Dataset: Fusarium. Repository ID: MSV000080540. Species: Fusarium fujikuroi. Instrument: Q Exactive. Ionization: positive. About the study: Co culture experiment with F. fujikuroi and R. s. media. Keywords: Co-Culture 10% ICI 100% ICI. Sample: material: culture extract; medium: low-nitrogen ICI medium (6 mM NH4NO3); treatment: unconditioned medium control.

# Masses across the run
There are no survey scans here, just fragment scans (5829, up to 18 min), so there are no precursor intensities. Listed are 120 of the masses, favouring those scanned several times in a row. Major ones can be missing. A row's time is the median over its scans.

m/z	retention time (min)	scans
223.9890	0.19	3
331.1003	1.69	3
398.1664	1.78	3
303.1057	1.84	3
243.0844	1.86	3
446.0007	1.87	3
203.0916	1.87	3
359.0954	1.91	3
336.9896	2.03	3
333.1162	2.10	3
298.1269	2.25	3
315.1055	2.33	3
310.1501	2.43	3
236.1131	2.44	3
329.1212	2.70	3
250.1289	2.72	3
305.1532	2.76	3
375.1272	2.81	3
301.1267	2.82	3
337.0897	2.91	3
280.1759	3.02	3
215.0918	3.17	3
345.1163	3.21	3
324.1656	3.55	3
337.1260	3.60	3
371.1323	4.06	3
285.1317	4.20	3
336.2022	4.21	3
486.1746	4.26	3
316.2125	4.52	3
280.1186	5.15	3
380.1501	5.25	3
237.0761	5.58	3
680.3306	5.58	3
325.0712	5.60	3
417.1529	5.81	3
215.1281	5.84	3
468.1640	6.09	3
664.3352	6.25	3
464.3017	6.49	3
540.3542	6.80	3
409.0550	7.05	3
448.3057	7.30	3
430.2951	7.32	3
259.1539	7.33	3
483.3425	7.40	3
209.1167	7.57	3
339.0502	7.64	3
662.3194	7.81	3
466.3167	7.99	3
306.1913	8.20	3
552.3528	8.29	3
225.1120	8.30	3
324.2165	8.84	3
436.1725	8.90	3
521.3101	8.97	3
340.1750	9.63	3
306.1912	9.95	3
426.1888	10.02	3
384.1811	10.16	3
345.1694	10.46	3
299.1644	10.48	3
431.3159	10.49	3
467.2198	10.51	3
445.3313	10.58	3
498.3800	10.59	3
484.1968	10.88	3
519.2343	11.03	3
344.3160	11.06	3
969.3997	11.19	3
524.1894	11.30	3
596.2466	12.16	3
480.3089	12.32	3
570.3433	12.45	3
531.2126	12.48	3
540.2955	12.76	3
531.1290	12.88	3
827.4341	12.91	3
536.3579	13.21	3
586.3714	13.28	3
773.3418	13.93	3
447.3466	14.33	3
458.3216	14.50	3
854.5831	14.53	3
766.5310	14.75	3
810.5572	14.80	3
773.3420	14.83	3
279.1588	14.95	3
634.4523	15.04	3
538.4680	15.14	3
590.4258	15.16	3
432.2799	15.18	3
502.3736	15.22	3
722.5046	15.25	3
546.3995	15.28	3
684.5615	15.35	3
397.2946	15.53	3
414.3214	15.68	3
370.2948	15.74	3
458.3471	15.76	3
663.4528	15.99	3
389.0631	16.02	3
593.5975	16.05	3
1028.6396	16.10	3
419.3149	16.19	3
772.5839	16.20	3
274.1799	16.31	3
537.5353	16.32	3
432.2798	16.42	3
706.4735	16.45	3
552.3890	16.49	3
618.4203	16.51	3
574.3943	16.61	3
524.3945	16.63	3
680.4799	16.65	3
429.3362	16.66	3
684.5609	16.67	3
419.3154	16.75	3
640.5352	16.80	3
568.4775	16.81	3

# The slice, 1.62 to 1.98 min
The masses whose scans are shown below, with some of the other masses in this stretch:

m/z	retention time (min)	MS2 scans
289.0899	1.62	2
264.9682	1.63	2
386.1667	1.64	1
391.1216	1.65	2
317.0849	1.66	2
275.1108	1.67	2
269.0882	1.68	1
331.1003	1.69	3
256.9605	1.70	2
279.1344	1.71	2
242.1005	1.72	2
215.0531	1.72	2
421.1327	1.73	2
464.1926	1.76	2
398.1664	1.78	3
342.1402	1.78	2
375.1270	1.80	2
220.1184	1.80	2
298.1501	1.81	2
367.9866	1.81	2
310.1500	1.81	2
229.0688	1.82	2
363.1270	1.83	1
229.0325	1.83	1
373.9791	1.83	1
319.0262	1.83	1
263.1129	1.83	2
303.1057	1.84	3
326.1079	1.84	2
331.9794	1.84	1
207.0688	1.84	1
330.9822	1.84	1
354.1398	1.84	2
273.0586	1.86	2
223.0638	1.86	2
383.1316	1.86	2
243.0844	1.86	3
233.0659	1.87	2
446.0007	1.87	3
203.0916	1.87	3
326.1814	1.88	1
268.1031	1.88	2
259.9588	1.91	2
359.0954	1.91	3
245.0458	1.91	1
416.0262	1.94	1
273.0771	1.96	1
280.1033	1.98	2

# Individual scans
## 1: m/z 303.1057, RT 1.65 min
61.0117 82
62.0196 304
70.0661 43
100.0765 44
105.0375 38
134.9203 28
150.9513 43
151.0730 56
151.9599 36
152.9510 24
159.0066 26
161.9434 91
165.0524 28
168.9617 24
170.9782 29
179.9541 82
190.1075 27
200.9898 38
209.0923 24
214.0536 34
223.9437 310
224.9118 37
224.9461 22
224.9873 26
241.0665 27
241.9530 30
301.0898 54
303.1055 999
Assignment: Likely metal adduct ion. Confidence 0.53.

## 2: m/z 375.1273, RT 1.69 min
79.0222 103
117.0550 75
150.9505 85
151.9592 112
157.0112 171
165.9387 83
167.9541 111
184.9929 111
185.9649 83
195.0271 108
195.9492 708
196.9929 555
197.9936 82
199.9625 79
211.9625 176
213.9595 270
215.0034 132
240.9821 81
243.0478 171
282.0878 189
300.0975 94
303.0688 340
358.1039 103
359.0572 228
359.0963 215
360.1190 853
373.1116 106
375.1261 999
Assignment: Precursor loses C2H5NO2 to 300.0975. Small ions: 117.0550 C5H9O3+. Formula: undetermined. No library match.

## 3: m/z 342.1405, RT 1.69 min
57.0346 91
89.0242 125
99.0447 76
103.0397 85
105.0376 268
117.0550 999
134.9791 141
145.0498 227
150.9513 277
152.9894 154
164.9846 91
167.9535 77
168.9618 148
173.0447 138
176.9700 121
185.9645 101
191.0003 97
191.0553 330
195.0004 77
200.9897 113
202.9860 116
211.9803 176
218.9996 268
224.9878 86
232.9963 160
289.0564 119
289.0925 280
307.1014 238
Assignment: Ion C12H24NO10+, likely [M+NH4]+ of C12H20O10; structure open. Confidence 0.80.
Fragment ions:
m/z 57.0346 C3H5O+
m/z 89.0242 C3H5O3+
m/z 99.0447 C5H7O2+
m/z 103.0397 C4H7O3+
m/z 117.0550 C5H9O3+
m/z 145.0498 C6H9O4+ loss of C6H15NO6
m/z 173.0447 C7H9O5+
m/z 191.0553 C7H11O6+ loss of C5H13NO4
m/z 289.0925 C12H17O8+ loss of 2 H2O + NH3

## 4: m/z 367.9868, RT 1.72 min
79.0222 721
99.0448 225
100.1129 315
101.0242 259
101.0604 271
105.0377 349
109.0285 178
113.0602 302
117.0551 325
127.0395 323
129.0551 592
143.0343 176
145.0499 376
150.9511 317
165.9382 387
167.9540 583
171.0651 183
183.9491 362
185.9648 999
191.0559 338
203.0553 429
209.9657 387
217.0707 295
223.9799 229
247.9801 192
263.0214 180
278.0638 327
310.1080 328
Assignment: Small ions: 129.0551 C6H9O3+, 127.0395 C6H7O3+, 117.0551 C5H9O3+, 113.0602 C6H9O2+, 101.0604 C5H9O2+, 101.0242 C4H5O3+, 100.1129 C6H14N+, 99.0448 C5H7O2+. Tentative formulas, best first: C9H12N3O7P2S+ 0.11. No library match.

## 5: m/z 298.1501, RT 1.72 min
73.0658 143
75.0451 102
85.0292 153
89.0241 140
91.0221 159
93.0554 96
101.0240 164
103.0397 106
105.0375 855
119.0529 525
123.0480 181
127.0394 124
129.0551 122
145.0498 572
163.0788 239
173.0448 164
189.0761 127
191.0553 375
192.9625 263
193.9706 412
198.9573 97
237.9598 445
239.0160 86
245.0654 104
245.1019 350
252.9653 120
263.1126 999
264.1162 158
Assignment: Ion formula C11H24NO8+; adduct and structure open. A better scan would help confirm this. Much of the strong signal is not assigned to this ion.

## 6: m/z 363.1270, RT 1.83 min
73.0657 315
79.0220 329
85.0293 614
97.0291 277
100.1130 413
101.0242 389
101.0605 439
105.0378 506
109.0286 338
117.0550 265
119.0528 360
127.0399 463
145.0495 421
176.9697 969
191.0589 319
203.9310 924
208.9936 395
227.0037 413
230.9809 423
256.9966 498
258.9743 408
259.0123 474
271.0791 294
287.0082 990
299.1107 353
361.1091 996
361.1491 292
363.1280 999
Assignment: Precursor loses CH2O2 + H2O to 299.1107. Small ions: 127.0399 C6H7O3+, 117.0550 C5H9O3+, 101.0605 C5H9O2+, 101.0242 C4H5O3+, 100.1130 C6H14N+, 97.0291 C5H5O2+, 85.0293 C4H5O2+, 73.0657 C4H9O+. Formula: undetermined. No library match.

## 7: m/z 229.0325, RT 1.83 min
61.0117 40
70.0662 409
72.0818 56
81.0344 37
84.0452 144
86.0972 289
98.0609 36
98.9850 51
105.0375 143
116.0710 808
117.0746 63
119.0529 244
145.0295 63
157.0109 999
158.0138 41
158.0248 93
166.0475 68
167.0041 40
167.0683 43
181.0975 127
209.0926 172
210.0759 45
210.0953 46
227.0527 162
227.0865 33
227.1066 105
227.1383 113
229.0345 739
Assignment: Formula: undetermined. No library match.

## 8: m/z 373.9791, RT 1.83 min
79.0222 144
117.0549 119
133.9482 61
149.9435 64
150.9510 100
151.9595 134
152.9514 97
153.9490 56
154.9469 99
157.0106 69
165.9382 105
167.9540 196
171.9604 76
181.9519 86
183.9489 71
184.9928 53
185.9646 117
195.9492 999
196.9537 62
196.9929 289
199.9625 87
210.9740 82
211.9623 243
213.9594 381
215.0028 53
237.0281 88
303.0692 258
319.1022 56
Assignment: Likely inorganic or metal-containing ion. Confidence 0.80.

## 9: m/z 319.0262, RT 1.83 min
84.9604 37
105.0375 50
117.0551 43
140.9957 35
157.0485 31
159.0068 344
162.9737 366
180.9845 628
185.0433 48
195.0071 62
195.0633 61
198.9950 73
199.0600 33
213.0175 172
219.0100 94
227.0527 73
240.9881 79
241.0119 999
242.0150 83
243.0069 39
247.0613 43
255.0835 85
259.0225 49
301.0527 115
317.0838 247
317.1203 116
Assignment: Tentative formulas, best first: C9H12N4O5PS+ 0.10. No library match.

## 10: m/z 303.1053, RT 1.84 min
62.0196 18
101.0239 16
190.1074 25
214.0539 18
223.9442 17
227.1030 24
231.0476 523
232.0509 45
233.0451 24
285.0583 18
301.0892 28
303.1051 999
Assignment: Ion formula probably C11H20NaO8+. A better scan would help confirm this. Confidence 0.86.
Fragment ions:
m/z 231.0476 C7H12NaO7+ loss of C4H8O
m/z 303.1051 C11H20NaO8+ (precursor)

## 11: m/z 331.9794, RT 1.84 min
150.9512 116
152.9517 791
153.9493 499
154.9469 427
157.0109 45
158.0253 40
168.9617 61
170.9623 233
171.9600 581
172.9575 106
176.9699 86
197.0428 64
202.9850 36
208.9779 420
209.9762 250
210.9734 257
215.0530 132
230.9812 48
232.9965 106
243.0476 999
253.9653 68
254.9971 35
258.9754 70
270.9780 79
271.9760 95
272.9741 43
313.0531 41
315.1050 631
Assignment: Likely inorganic or metal-containing ion. Confidence 0.80.

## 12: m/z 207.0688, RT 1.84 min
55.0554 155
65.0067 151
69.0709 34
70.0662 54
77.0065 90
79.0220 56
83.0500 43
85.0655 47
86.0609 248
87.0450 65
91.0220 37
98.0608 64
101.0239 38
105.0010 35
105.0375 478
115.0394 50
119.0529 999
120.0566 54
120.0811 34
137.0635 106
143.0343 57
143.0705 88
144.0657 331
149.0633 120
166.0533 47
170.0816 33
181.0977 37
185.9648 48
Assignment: Small ions: 144.0657 C6H10NO3+, 87.0450 C4H7O2+. Formula: undetermined. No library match.

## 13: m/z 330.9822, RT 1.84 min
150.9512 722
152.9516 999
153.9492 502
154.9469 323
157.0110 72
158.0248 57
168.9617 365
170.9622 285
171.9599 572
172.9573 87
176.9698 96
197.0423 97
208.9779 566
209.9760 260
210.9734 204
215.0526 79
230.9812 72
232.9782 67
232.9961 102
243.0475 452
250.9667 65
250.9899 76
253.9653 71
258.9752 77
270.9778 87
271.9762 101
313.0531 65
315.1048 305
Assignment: Likely inorganic or metal-containing ion. Confidence 0.80.

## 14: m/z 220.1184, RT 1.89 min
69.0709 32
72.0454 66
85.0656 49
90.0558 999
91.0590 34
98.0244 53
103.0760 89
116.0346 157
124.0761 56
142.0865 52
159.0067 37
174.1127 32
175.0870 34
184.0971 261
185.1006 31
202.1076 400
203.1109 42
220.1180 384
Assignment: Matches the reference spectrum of pantothenic acid. Formula C9H17NO5, ion [M+H]+, structure CC(C)(CO)C(O)C(=O)NCCC(=O)O. Class: Organooxygen compounds.
Fragment ions:
m/z 69.0709 C5H9+ loss of C4H9NO5
m/z 72.0454 C3H6NO+ loss of C6H12O4
m/z 85.0656 C5H9O+ loss of C4H9NO4
m/z 90.0558 C3H8NO2+ loss of C6H10O3
m/z 98.0244 C4H4NO2+
m/z 103.0760 C5H11O2+ (*C(O)C(C)(C)CO)
m/z 116.0346 C4H6NO3+ (*C(=O)NCCC(=O)O)
m/z 124.0761 C7H10NO+
m/z 142.0865 C7H12NO2+ loss of C2H6O3
m/z 174.1127 C8H16NO3+ loss of CH2O2
m/z 184.0971 C9H14NO3+ loss of 2 H2O
m/z 202.1076 C9H16NO4+ loss of H2O
m/z 220.1180 C9H18NO5+ (precursor)

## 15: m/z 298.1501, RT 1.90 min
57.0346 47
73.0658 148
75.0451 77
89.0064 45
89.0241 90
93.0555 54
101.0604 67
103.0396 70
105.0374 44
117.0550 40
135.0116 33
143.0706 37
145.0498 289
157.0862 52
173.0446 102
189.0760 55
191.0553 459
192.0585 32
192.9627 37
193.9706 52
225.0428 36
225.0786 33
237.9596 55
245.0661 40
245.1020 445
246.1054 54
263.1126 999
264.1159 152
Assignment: Ion C11H24NO8+, likely [M+NH4]+ of C11H20O8; structure open. A better scan would help confirm this. Confidence 0.89.
Fragment ions:
m/z 57.0346 C3H5O+
m/z 73.0658 C4H9O+
m/z 75.0451 C3H7O2+
m/z 89.0241 C3H5O3+
m/z 93.0555 C3H9O3+
m/z 101.0604 C5H9O2+ loss of C6H15NO6
m/z 103.0396 C4H7O3+ loss of C7H17NO5
m/z 145.0498 C6H9O4+
m/z 157.0862 C8H13O3+
m/z 189.0760 C8H13O5+
m/z 245.1020 C11H17O6+ loss of 2 H2O + NH3
m/z 263.1126 C11H19O7+ loss of H2O + NH3

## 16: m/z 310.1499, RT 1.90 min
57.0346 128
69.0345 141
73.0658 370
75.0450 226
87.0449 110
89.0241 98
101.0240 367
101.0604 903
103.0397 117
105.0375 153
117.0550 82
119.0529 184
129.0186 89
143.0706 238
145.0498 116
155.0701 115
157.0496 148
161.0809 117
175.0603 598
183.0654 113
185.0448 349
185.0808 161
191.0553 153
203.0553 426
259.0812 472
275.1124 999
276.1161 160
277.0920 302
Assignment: Ion C12H24NO8+, likely [M+NH4]+ of C12H20O8; structure open. Confidence 0.78.
Fragment ions:
m/z 57.0346 C3H5O+
m/z 69.0345 C4H5O+
m/z 73.0658 C4H9O+
m/z 75.0450 C3H7O2+
m/z 87.0449 C4H7O2+
m/z 89.0241 C3H5O3+
m/z 101.0240 C4H5O3+
m/z 101.0604 C5H9O2+
m/z 103.0397 C4H7O3+
m/z 117.0550 C5H9O3+ loss of C7H15NO5
m/z 129.0186 C5H5O4+
m/z 143.0706 C7H11O3+ loss of C5H13NO5
m/z 145.0498 C6H9O4+ loss of C6H15NO4
m/z 155.0701 C8H11O3+
m/z 157.0496 C7H9O4+
m/z 161.0809 C7H13O4+ loss of C5H11NO4
m/z 175.0603 C7H11O5+ loss of C5H13NO3
m/z 183.0654 C9H11O4+
m/z 185.0808 C9H13O4+
m/z 191.0553 C7H11O6+ loss of C5H13NO2
m/z 275.1124 C12H19O7+ loss of H2O + NH3

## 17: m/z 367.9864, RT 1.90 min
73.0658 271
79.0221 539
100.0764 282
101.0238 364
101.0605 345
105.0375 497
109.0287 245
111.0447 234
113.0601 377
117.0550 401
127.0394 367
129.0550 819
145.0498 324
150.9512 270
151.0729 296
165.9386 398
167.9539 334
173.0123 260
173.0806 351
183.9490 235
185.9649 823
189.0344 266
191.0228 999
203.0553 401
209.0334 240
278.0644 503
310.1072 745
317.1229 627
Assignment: Small ions: 129.0550 C6H9O3+, 127.0394 C6H7O3+, 117.0550 C5H9O3+, 113.0601 C6H9O2+, 111.0447 C6H7O2+, 109.0287 C6H5O2+, 101.0605 C5H9O2+, 101.0238 C4H5O3+, 100.0764 C5H10NO+. Tentative formulas, best first: C9H12N3O7P2S+ 0.13. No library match.

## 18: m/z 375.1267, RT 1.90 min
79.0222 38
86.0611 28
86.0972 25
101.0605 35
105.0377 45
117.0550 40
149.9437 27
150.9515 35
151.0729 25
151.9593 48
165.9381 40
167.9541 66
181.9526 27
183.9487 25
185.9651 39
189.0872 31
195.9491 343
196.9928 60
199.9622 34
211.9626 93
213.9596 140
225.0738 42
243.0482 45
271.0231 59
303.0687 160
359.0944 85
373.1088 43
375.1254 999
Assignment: Small ions: 117.0550 C5H9O3+, 101.0605 C5H9O2+, 86.0972 C5H12N+, 86.0611 C4H8NO+. Formula: undetermined. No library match.

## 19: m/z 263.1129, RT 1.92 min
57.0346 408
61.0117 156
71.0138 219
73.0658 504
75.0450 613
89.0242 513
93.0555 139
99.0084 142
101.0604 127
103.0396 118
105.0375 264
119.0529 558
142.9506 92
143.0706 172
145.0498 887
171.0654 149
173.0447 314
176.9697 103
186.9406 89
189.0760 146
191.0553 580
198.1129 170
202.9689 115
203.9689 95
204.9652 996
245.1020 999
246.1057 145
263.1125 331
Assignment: Elutes with scan 15, and together they fit one molecule, C11H20O8, as [M+NH4]+ there and [M+H-H2O]+ here. Going by this scan only: Precursor loses C6H10O5 to 101.0604. Small ions: 103.0396 C4H7O3+, 101.0604 C5H9O2+, 99.0084 C4H3O3+, 93.0555 C3H9O3+, 89.0242 C3H5O3+, 75.0450 C3H7O2+, 73.0658 C4H9O+, 71.0138 C3H3O2+. Formula: undetermined. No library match.

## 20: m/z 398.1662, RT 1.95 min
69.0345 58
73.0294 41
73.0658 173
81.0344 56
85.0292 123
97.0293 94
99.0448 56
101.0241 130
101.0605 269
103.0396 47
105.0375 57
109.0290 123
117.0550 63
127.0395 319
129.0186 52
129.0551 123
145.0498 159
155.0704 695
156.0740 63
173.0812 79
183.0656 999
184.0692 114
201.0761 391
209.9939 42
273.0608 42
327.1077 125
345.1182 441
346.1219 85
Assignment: Small ions: 129.0551 C6H9O3+, 127.0395 C6H7O3+, 117.0550 C5H9O3+, 109.0290 C6H5O2+, 101.0605 C5H9O2+, 101.0241 C4H5O3+, 99.0448 C5H7O2+, 97.0293 C5H5O2+, 85.0292 C4H5O2+, 81.0344 C5H5O+, 73.0658 C4H9O+. Formula: undetermined. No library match.

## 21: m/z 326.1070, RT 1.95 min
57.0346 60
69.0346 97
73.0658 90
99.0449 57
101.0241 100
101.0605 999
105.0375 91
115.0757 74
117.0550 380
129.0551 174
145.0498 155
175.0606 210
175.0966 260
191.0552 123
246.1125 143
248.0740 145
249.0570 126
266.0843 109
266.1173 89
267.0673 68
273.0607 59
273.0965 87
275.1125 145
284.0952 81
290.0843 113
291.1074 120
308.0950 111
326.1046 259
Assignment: Ion C11H20NO10+, likely [M+NH4]+ of C11H16O10; structure open. Confidence 0.90.
Fragment ions:
m/z 57.0346 C3H5O+
m/z 69.0346 C4H5O+
m/z 73.0658 C4H9O+
m/z 99.0449 C5H7O2+
m/z 101.0241 C4H5O3+
m/z 101.0605 C5H9O2+
m/z 115.0757 C6H11O2+
m/z 117.0550 C5H9O3+
m/z 129.0551 C6H9O3+ loss of C5H11NO7
m/z 145.0498 C6H9O4+ loss of C5H11NO6
m/z 175.0606 C7H11O5+ loss of C4H9NO5
m/z 175.0966 C8H15O4+ loss of C3H5NO6
m/z 191.0552 C7H11O6+ loss of C4H9NO4
m/z 273.0607 C11H13O8+ loss of 2 H2O + NH3

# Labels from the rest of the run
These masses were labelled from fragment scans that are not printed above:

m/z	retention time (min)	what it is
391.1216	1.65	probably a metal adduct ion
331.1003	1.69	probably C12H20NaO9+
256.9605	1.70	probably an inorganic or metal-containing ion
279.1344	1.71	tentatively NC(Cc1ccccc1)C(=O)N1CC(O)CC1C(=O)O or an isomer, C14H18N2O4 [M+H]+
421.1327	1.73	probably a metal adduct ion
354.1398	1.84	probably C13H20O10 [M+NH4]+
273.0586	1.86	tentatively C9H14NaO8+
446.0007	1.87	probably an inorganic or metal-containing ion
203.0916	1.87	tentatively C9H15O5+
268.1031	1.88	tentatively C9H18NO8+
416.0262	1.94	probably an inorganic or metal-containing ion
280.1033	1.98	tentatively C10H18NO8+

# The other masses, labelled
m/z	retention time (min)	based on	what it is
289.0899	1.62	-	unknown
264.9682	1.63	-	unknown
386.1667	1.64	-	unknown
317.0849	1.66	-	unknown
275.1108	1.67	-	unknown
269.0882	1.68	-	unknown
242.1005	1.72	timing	probably [M+Na]+ of the molecule that gives 220.1184 (putatively pantothenic acid)
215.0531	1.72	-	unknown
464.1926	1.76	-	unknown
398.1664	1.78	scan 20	unknown
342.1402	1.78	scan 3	probably C12H20O10 [M+NH4]+
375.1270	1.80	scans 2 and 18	unknown
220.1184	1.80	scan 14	putatively pantothenic acid, C9H17NO5 [M+H]+
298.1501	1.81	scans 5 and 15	probably C11H20O8 [M+NH4]+
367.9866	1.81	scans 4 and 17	unknown
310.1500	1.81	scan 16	probably C12H20O8 [M+NH4]+
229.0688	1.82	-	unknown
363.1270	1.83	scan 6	unknown
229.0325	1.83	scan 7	unknown
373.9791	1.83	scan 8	probably an inorganic or metal-containing ion
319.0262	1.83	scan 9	unknown
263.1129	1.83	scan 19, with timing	probably [M+H-H2O]+ of the molecule that gives 298.1501 (C11H20O8)
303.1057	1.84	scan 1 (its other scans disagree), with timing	probably [M+Na]+ of the molecule that gives 298.1501 (C11H20O8)
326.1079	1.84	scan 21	probably C11H16O10 [M+NH4]+
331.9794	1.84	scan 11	probably an inorganic or metal-containing ion
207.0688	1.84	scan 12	unknown
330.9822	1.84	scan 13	probably an inorganic or metal-containing ion
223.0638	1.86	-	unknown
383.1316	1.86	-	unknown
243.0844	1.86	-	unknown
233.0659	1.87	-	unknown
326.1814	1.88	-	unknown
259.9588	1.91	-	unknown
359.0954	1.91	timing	probably [M+Na]+ of the molecule that gives 354.1398 (C13H20O10)
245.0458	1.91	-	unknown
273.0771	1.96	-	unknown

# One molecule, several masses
- At 1.80 min, 2 masses probably come from one molecule, putatively pantothenic acid (C9H17NO5): 220.1184 [M+H]+ and 242.1005 [M+Na]+.
- At 1.81 min, 3 masses probably come from one molecule, C11H20O8: 298.1501 [M+NH4]+, 303.1057 [M+Na]+ and 263.1129 [M+H-H2O]+.
- At 1.84 min, 2 masses probably come from one molecule, C13H20O10: 354.1398 [M+NH4]+ and 359.0954 [M+Na]+.